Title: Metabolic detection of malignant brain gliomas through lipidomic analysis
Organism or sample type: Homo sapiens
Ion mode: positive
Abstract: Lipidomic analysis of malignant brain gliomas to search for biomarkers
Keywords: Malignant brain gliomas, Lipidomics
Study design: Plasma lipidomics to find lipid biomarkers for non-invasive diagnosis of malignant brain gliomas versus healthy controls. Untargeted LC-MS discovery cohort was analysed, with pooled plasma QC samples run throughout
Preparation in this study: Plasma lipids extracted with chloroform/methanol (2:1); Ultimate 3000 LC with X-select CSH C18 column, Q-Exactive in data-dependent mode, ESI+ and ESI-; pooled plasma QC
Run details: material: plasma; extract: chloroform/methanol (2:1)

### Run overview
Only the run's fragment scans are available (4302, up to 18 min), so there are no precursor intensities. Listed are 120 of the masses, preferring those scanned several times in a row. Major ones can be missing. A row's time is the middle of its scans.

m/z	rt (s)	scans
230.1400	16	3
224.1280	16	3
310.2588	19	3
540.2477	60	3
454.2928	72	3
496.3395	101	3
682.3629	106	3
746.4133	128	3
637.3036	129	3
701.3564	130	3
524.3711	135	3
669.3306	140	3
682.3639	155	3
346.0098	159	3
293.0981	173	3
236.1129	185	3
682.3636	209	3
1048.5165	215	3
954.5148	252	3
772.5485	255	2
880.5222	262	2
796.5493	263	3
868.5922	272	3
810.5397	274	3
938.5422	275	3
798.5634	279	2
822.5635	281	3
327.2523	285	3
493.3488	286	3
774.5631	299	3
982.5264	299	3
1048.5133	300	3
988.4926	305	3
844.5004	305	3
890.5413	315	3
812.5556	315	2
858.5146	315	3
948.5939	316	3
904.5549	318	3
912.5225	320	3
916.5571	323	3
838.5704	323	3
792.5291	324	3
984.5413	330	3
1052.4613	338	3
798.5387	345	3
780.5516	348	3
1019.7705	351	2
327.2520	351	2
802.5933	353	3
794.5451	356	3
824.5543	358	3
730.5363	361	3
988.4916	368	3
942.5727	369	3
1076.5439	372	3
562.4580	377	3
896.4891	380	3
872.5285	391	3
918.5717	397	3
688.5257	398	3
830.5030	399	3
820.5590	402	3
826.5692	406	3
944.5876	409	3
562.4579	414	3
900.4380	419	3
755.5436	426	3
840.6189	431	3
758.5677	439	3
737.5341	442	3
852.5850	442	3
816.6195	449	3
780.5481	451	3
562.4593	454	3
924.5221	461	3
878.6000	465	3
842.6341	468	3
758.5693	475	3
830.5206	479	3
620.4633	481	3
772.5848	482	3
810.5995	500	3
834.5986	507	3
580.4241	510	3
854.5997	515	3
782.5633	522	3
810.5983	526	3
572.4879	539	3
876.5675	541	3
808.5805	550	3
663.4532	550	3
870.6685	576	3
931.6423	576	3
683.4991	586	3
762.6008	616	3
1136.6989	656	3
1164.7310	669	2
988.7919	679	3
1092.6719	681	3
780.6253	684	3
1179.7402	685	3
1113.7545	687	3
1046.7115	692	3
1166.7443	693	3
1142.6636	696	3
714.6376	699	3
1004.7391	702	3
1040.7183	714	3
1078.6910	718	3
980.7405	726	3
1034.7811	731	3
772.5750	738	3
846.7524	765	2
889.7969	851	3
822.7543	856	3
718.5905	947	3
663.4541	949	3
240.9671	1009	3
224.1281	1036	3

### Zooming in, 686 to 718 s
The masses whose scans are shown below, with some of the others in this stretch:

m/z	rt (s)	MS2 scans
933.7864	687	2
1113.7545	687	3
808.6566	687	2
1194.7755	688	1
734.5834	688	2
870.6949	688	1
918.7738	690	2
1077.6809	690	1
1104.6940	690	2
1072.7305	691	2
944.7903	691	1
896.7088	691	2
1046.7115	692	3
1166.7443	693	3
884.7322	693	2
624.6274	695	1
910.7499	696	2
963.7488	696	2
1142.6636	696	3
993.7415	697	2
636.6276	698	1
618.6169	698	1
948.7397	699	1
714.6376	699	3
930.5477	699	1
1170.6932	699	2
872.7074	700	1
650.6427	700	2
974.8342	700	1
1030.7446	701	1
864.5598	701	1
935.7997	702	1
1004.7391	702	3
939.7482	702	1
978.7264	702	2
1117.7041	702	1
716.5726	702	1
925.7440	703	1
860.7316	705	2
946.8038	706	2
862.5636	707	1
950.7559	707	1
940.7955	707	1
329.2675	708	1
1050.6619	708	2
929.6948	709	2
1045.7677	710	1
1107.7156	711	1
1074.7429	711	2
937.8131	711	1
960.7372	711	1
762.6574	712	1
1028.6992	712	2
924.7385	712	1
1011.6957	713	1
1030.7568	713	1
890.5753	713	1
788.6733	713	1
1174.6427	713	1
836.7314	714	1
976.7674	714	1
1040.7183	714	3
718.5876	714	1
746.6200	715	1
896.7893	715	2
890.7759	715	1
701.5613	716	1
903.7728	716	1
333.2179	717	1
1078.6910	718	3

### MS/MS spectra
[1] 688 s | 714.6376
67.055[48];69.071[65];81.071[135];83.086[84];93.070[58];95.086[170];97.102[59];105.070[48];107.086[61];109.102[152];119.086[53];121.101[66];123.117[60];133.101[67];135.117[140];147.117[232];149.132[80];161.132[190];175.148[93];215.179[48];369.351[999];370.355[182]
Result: Tentative composition C46H84NO4+. Estimated probability 0.76.
Peak assignments:
369.351 = C27H45+
215.179 = C16H23+
175.148 = C13H19+
161.132 = C12H17+
149.132 = C11H17+
147.117 = C11H15+
135.117 = C10H15+
133.101 = C10H13+
123.117 = C9H15+
121.101 = C9H13+
119.086 = C9H11+
109.102 = C8H13+
107.086 = C8H11+
105.070 = C8H9+
97.102 = C7H13+
95.086 = C7H11+
93.070 = C7H9+
83.086 = C6H11+
81.071 = C6H9+
69.071 = C5H9+
67.055 = C5H7+

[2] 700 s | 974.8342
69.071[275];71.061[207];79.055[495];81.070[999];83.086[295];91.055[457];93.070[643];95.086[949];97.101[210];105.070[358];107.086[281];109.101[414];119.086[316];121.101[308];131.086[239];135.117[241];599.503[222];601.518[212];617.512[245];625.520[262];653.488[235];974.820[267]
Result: Low-mass fragments fit 135.117 C10H15+, 131.086 C10H11+, 121.101 C9H13+, 119.086 C9H11+, 109.101 C8H13+, 107.086 C8H11+, 105.070 C8H9+, 97.101 C7H13+, 95.086 C7H11+, 93.070 C7H9+, 91.055 C7H7+, 83.086 C6H11+, 81.070 C6H9+, 79.055 C6H7+, 71.061 C3H7N2+, 69.071 C5H9+. Often a marker: 91.055 (benzyl or tropylium); isomers are possible. No formula scored well. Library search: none.

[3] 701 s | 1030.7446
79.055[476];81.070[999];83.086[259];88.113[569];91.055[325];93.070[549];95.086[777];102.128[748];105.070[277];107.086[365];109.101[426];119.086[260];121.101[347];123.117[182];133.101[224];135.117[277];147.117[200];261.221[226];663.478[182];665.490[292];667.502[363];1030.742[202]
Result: Low-mass fragments fit 147.117 C11H15+, 135.117 C10H15+, 133.101 C10H13+, 123.117 C9H15+, 121.101 C9H13+, 119.086 C9H11+, 109.101 C8H13+, 107.086 C8H11+, 105.070 C8H9+, 102.128 C6H16N+, 95.086 C7H11+, 93.070 C7H9+, 91.055 C7H7+, 88.113 C5H14N+, 83.086 C6H11+, 81.070 C6H9+, 79.055 C6H7+. Often a marker: 91.055 (benzyl or tropylium); isomers are possible. No formula scored well. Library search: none.

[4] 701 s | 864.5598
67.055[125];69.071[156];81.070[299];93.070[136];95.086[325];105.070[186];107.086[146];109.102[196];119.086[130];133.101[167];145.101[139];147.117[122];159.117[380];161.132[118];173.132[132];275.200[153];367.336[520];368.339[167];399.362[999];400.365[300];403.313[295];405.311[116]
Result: Low-mass fragments fit 159.117 C12H15+, 147.117 C11H15+, 145.101 C11H13+, 133.101 C10H13+, 119.086 C9H11+, 109.102 C8H13+, 107.086 C8H11+, 105.070 C8H9+, 95.086 C7H11+, 93.070 C7H9+, 81.070 C6H9+, 69.071 C5H9+, 67.055 C5H7+. No formula scored well. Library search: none.

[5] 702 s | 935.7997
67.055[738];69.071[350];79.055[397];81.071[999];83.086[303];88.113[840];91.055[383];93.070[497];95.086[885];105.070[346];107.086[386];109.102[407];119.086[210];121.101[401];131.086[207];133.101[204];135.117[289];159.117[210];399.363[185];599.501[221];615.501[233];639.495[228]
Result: Tentative composition C56H107N2O8+. Another ion of the same compound would help confirm this. Estimated probability 0.72.
Peak assignments:
639.495 = C36H67N2O7+
615.501 = C34H67N2O7+
599.501 = C34H67N2O6+
399.363 = C28H47O+
159.117 = C12H15+
135.117 = C10H15+
133.101 = C10H13+
131.086 = C10H11+
121.101 = C9H13+
119.086 = C9H11+
109.102 = C8H13+
107.086 = C8H11+
105.070 = C8H9+
95.086 = C7H11+
93.070 = C7H9+
91.055 = C7H7+
88.113 = C5H14N+
83.086 = C6H11+
81.071 = C6H9+
79.055 = C6H7+
69.071 = C5H9+
67.055 = C5H7+

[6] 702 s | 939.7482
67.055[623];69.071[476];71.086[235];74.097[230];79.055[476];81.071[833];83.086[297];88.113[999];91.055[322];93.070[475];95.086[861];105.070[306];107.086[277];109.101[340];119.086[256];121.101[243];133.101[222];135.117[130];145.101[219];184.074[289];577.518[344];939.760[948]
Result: Low-mass fragments fit 145.101 C11H13+, 135.117 C10H15+, 133.101 C10H13+, 121.101 C9H13+, 119.086 C9H11+, 109.101 C8H13+, 107.086 C8H11+, 105.070 C8H9+, 95.086 C7H11+, 93.070 C7H9+, 91.055 C7H7+, 88.113 C5H14N+, 83.086 C6H11+, 81.071 C6H9+, 79.055 C6H7+, 74.097 C4H12N+, 71.086 C5H11+, 69.071 C5H9+, 67.055 C5H7+. Often a marker: 91.055 (benzyl or tropylium); isomers are possible. No formula scored well. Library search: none.

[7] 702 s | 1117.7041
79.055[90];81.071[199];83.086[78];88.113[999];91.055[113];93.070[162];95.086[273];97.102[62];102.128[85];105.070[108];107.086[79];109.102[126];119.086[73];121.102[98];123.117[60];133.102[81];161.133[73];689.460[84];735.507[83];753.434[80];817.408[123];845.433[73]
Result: Low-mass fragments fit 161.133 C12H17+, 133.102 C10H13+, 123.117 C9H15+, 121.102 C9H13+, 119.086 C9H11+, 109.102 C8H13+, 107.086 C8H11+, 105.070 C8H9+, 102.128 C6H16N+, 97.102 C7H13+, 95.086 C7H11+, 93.070 C7H9+, 91.055 C7H7+, 88.113 C5H14N+, 83.086 C6H11+, 81.071 C6H9+, 79.055 C6H7+. No formula scored well. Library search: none.

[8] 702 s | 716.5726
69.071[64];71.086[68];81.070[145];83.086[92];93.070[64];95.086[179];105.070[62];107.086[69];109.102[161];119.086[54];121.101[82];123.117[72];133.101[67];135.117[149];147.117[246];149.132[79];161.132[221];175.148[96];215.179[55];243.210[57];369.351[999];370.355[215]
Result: Low-mass fragments fit 149.132 C11H17+, 147.117 C11H15+, 135.117 C10H15+, 133.101 C10H13+, 123.117 C9H15+, 121.101 C9H13+, 119.086 C9H11+, 109.102 C8H13+, 107.086 C8H11+, 105.070 C8H9+, 95.086 C7H11+, 93.070 C7H9+, 83.086 C6H11+, 81.070 C6H9+, 71.086 C5H11+, 69.071 C5H9+. No formula scored well. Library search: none.

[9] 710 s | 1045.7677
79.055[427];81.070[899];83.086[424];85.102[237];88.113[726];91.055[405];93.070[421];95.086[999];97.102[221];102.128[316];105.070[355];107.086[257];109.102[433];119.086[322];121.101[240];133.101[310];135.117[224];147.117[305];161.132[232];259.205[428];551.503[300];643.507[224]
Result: Low-mass fragments fit 147.117 C11H15+, 135.117 C10H15+, 133.101 C10H13+, 121.101 C9H13+, 119.086 C9H11+, 109.102 C8H13+, 107.086 C8H11+, 105.070 C8H9+, 102.128 C6H16N+, 97.102 C7H13+, 95.086 C7H11+, 93.070 C7H9+, 91.055 C7H7+, 88.113 C5H14N+, 85.102 C6H13+, 83.086 C6H11+, 81.070 C6H9+, 79.055 C6H7+. Often a marker: 91.055 (benzyl or tropylium); isomers are possible. No formula scored well. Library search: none.

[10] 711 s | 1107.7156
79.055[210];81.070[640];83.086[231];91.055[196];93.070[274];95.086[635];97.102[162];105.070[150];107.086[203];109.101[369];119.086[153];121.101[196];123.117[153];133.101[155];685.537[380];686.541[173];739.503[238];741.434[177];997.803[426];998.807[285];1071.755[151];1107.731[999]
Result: Low-mass fragments fit 133.101 C10H13+, 123.117 C9H15+, 121.101 C9H13+, 119.086 C9H11+, 109.101 C8H13+, 107.086 C8H11+, 105.070 C8H9+, 97.102 C7H13+, 95.086 C7H11+, 93.070 C7H9+, 91.055 C7H7+, 83.086 C6H11+, 81.070 C6H9+, 79.055 C6H7+. Often a marker: 91.055 (benzyl or tropylium); isomers are possible. No formula scored well. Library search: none.

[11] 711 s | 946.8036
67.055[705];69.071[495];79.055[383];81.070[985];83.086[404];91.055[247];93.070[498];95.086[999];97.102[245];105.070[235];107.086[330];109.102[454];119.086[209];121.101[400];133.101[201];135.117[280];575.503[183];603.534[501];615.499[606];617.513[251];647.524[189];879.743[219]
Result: Tentative composition C58H108NO8+.
Peak assignments:
879.743 = C57H99O6+
647.524 = C40H71O6+
617.513 = C39H69O5+
615.499 = C39H67O5+
603.534 = C39H71O4+
575.503 = C37H67O4+
135.117 = C10H15+
133.101 = C10H13+
121.101 = C9H13+
119.086 = C9H11+
109.102 = C8H13+
107.086 = C8H11+
105.070 = C8H9+
97.102 = C7H13+
95.086 = C7H11+
93.070 = C7H9+
91.055 = C7H7+
83.086 = C6H11+
81.070 = C6H9+
79.055 = C6H7+
69.071 = C5H9+
67.055 = C5H7+

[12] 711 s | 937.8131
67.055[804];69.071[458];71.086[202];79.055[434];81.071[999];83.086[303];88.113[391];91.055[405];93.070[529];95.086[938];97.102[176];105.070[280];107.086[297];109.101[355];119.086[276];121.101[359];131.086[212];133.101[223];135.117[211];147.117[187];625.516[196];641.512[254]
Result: Tentative composition C56H109N2O8+. Another ion of the same compound would help confirm this. Estimated probability 0.72.
Peak assignments:
641.512 = C36H69N2O7+
625.516 = C36H69N2O6+
147.117 = C11H15+
135.117 = C10H15+
133.101 = C10H13+
131.086 = C10H11+
121.101 = C9H13+
119.086 = C9H11+
109.101 = C8H13+
107.086 = C8H11+
105.070 = C8H9+
97.102 = C7H13+
95.086 = C7H11+
93.070 = C7H9+
91.055 = C7H7+
88.113 = C5H14N+
83.086 = C6H11+
81.071 = C6H9+
79.055 = C6H7+
71.086 = C5H11+
69.071 = C5H9+
67.055 = C5H7+

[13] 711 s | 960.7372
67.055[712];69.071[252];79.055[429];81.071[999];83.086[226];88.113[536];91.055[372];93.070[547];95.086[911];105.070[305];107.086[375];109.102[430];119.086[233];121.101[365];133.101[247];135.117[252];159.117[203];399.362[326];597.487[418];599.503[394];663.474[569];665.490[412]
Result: Low-mass fragments fit 159.117 C12H15+, 135.117 C10H15+, 133.101 C10H13+, 121.101 C9H13+, 119.086 C9H11+, 109.102 C8H13+, 107.086 C8H11+, 105.070 C8H9+, 95.086 C7H11+, 93.070 C7H9+, 91.055 C7H7+, 88.113 C5H14N+, 83.086 C6H11+, 81.071 C6H9+, 79.055 C6H7+, 69.071 C5H9+, 67.055 C5H7+. Often a marker: 91.055 (benzyl or tropylium); isomers are possible. No formula scored well. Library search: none.

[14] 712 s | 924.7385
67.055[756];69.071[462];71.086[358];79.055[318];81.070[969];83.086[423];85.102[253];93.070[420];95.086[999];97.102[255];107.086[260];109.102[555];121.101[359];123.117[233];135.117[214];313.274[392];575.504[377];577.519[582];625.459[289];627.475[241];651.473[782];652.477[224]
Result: Tentative composition C56H100NaO8+.

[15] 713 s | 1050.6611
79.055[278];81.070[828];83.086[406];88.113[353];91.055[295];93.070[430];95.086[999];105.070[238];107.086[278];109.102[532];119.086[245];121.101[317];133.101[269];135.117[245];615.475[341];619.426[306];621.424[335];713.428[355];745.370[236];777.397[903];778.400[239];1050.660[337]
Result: Low-mass fragments fit 135.117 C10H15+, 133.101 C10H13+, 121.101 C9H13+, 119.086 C9H11+, 109.102 C8H13+, 107.086 C8H11+, 105.070 C8H9+, 95.086 C7H11+, 93.070 C7H9+, 91.055 C7H7+, 88.113 C5H14N+, 83.086 C6H11+, 81.070 C6H9+, 79.055 C6H7+. Often a marker: 91.055 (benzyl or tropylium); isomers are possible. No formula scored well. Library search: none.

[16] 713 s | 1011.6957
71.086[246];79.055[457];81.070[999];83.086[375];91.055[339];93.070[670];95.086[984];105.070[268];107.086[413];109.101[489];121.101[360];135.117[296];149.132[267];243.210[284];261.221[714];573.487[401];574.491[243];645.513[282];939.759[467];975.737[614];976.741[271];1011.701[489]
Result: Low-mass fragments fit 149.132 C11H17+, 135.117 C10H15+, 121.101 C9H13+, 109.101 C8H13+, 107.086 C8H11+, 105.070 C8H9+, 95.086 C7H11+, 93.070 C7H9+, 91.055 C7H7+, 83.086 C6H11+, 81.070 C6H9+, 79.055 C6H7+, 71.086 C5H11+. Often a marker: 91.055 (benzyl or tropylium); isomers are possible. No formula scored well. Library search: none.

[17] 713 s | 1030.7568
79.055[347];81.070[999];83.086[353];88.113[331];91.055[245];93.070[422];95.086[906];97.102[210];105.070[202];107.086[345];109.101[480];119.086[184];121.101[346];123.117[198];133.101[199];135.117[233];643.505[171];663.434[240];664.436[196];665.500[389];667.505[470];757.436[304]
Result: Low-mass fragments fit 135.117 C10H15+, 133.101 C10H13+, 123.117 C9H15+, 121.101 C9H13+, 119.086 C9H11+, 109.101 C8H13+, 107.086 C8H11+, 105.070 C8H9+, 97.102 C7H13+, 95.086 C7H11+, 93.070 C7H9+, 91.055 C7H7+, 88.113 C5H14N+, 83.086 C6H11+, 81.070 C6H9+, 79.055 C6H7+. Often a marker: 91.055 (benzyl or tropylium); isomers are possible. No formula scored well. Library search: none.

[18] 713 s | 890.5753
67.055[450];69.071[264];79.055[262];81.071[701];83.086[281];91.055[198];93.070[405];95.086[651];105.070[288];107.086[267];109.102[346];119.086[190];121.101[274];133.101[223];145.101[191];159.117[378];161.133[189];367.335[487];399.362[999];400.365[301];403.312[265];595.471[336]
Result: Tentatively the lipid PI 37:4 (C46H81O13P, [M+NH4]+). The call may need more than this one scan. Estimated probability 0.53.
Peak assignments:
595.471 = C32H68O7P+
399.362 = C28H47O+
367.335 = C27H43+
161.133 = C12H17+
159.117 = C12H15+
145.101 = C11H13+
133.101 = C10H13+
121.101 = C9H13+
119.086 = C9H11+
109.102 = C8H13+
107.086 = C8H11+
105.070 = C8H9+
95.086 = C7H11+
93.070 = C7H9+
91.055 = C7H7+
83.086 = C6H11+
81.071 = C6H9+
79.055 = C6H7+
69.071 = C5H9+
67.055 = C5H7+

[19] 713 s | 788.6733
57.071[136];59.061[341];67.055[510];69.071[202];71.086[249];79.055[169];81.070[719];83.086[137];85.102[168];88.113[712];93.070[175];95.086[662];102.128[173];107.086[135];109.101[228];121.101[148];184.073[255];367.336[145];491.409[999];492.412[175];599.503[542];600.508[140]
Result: Composition C49H90NO6+; not identified further. Estimated probability 0.94.
Peak assignments:
599.503 = C39H67O4+
491.409 = C31H55O4+
367.336 = C27H43+
121.101 = C9H13+
109.101 = C8H13+
107.086 = C8H11+
95.086 = C7H11+
93.070 = C7H9+
85.102 = C6H13+
83.086 = C6H11+
81.070 = C6H9+
79.055 = C6H7+
71.086 = C5H11+
69.071 = C5H9+
67.055 = C5H7+
57.071 = C4H9+

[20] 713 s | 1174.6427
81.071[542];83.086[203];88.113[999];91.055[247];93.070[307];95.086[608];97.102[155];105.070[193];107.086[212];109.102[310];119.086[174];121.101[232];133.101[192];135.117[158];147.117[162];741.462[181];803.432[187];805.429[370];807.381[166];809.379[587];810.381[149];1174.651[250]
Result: Low-mass fragments fit 147.117 C11H15+, 135.117 C10H15+, 133.101 C10H13+, 121.101 C9H13+, 119.086 C9H11+, 109.102 C8H13+, 107.086 C8H11+, 105.070 C8H9+, 97.102 C7H13+, 95.086 C7H11+, 93.070 C7H9+, 91.055 C7H7+, 88.113 C5H14N+, 83.086 C6H11+, 81.071 C6H9+. Often a marker: 91.055 (benzyl or tropylium); isomers are possible. No formula scored well. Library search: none.

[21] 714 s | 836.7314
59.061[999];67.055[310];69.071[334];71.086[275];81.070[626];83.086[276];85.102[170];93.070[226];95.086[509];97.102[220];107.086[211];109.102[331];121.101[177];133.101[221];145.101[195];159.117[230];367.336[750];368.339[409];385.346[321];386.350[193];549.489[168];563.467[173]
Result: Tentative composition C51H98NO7+. Estimated probability 0.59.
Peak assignments:
563.467 = C35H63O5+
549.489 = C35H65O4+
385.346 = C27H45O+
367.336 = C27H43+
159.117 = C12H15+
145.101 = C11H13+
133.101 = C10H13+
121.101 = C9H13+
109.102 = C8H13+
107.086 = C8H11+
97.102 = C7H13+
95.086 = C7H11+
93.070 = C7H9+
85.102 = C6H13+
83.086 = C6H11+
81.070 = C6H9+
71.086 = C5H11+
69.071 = C5H9+
67.055 = C5H7+

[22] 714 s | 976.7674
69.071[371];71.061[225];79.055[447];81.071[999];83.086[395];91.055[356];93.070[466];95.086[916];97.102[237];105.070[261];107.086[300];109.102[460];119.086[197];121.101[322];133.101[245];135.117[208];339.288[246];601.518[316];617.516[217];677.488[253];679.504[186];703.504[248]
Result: Low-mass fragments fit 135.117 C10H15+, 133.101 C10H13+, 121.101 C9H13+, 119.086 C9H11+, 109.102 C8H13+, 107.086 C8H11+, 105.070 C8H9+, 97.102 C7H13+, 95.086 C7H11+, 93.070 C7H9+, 91.055 C7H7+, 83.086 C6H11+, 81.071 C6H9+, 79.055 C6H7+, 71.061 C3H7N2+, 69.071 C5H9+. Often a marker: 91.055 (benzyl or tropylium); isomers are possible. No formula scored well. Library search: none.

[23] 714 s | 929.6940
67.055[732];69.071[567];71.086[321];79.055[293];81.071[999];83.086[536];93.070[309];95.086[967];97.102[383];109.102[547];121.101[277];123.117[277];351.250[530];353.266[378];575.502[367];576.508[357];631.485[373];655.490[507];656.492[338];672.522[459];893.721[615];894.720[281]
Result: Losses from the precursor: HCl to 893.721. Low-mass fragments fit 123.117 C9H15+, 109.102 C8H13+, 97.102 C7H13+, 95.086 C7H11+, 93.070 C7H9+, 83.086 C6H11+, 81.071 C6H9+, 79.055 C6H7+, 71.086 C5H11+, 69.071 C5H9+, 67.055 C5H7+. No formula scored well. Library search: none.

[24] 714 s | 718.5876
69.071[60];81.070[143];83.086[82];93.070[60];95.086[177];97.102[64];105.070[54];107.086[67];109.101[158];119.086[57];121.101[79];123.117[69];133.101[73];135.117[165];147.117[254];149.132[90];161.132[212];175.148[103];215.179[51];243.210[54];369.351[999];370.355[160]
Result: Low-mass fragments fit 149.132 C11H17+, 147.117 C11H15+, 135.117 C10H15+, 133.101 C10H13+, 123.117 C9H15+, 121.101 C9H13+, 119.086 C9H11+, 109.101 C8H13+, 107.086 C8H11+, 105.070 C8H9+, 97.102 C7H13+, 95.086 C7H11+, 93.070 C7H9+, 83.086 C6H11+, 81.070 C6H9+, 69.071 C5H9+. No formula scored well. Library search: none.

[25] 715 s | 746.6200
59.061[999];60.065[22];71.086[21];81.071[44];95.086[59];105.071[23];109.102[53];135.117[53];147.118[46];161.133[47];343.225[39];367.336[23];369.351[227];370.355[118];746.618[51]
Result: Low-mass fragments fit 135.117 C10H15+, 109.102 C8H13+, 95.086 C7H11+, 59.061 C2H7N2+. No formula scored well. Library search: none.

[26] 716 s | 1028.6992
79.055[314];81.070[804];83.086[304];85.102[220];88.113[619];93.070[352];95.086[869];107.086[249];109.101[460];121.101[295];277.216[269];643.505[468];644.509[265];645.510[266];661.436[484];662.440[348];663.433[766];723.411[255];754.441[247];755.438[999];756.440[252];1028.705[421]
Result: Low-mass fragments fit 121.101 C9H13+, 109.101 C8H13+, 107.086 C8H11+, 95.086 C7H11+, 93.070 C7H9+, 88.113 C5H14N+, 85.102 C6H13+, 83.086 C6H11+, 81.070 C6H9+, 79.055 C6H7+. No formula scored well. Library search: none.

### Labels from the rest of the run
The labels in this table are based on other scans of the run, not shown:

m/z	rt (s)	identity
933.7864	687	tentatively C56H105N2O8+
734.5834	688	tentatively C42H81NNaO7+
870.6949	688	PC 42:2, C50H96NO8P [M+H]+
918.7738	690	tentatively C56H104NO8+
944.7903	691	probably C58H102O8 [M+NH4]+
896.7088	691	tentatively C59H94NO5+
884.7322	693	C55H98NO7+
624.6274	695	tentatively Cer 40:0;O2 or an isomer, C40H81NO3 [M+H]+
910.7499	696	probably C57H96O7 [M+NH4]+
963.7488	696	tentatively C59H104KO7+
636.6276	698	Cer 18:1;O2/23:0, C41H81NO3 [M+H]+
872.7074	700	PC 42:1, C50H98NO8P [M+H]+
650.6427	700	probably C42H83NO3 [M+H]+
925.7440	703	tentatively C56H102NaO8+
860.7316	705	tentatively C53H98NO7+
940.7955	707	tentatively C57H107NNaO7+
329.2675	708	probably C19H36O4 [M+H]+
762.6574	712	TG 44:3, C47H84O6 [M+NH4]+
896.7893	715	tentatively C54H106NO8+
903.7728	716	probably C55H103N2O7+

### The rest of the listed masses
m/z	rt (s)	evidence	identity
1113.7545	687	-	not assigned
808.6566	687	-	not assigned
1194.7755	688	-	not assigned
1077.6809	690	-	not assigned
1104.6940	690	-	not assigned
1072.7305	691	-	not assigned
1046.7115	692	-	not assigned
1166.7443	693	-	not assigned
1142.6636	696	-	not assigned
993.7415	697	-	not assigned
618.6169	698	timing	probably [M+H-H2O]+ of the molecule that gives 636.6276 (Cer 18:1;O2/23:0)
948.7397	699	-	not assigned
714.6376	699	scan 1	tentatively C46H84NO4+
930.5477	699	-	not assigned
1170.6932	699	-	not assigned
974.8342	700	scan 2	not assigned
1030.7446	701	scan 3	not assigned
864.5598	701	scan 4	not assigned
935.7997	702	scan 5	tentatively C56H107N2O8+
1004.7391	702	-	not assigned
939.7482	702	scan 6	not assigned
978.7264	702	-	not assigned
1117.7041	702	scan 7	not assigned
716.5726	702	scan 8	not assigned
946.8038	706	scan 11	tentatively C58H108NO8+
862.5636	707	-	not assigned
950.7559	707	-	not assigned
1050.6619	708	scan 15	not assigned
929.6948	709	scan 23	not assigned
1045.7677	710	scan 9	not assigned
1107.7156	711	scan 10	not assigned
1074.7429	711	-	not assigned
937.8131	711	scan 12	tentatively C56H109N2O8+
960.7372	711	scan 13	not assigned
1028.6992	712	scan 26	not assigned
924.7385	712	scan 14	perhaps an isotope peak of C56H100NaO8+
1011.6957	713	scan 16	not assigned
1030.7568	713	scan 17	not assigned
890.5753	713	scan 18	tentatively PI 37:4, C46H81O13P [M+NH4]+
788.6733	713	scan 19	C49H90NO6+
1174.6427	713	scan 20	not assigned
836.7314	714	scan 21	tentatively C51H98NO7+
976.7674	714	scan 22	not assigned
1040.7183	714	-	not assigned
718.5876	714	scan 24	not assigned
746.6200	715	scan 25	not assigned
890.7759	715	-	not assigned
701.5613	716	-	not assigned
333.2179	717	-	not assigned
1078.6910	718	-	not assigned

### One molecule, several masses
- At 698 s, 2 masses probably come from one molecule, Cer 18:1;O2/23:0 (C41H81NO3): 636.6276 [M+H]+ and 618.6169 [M+H-H2O]+.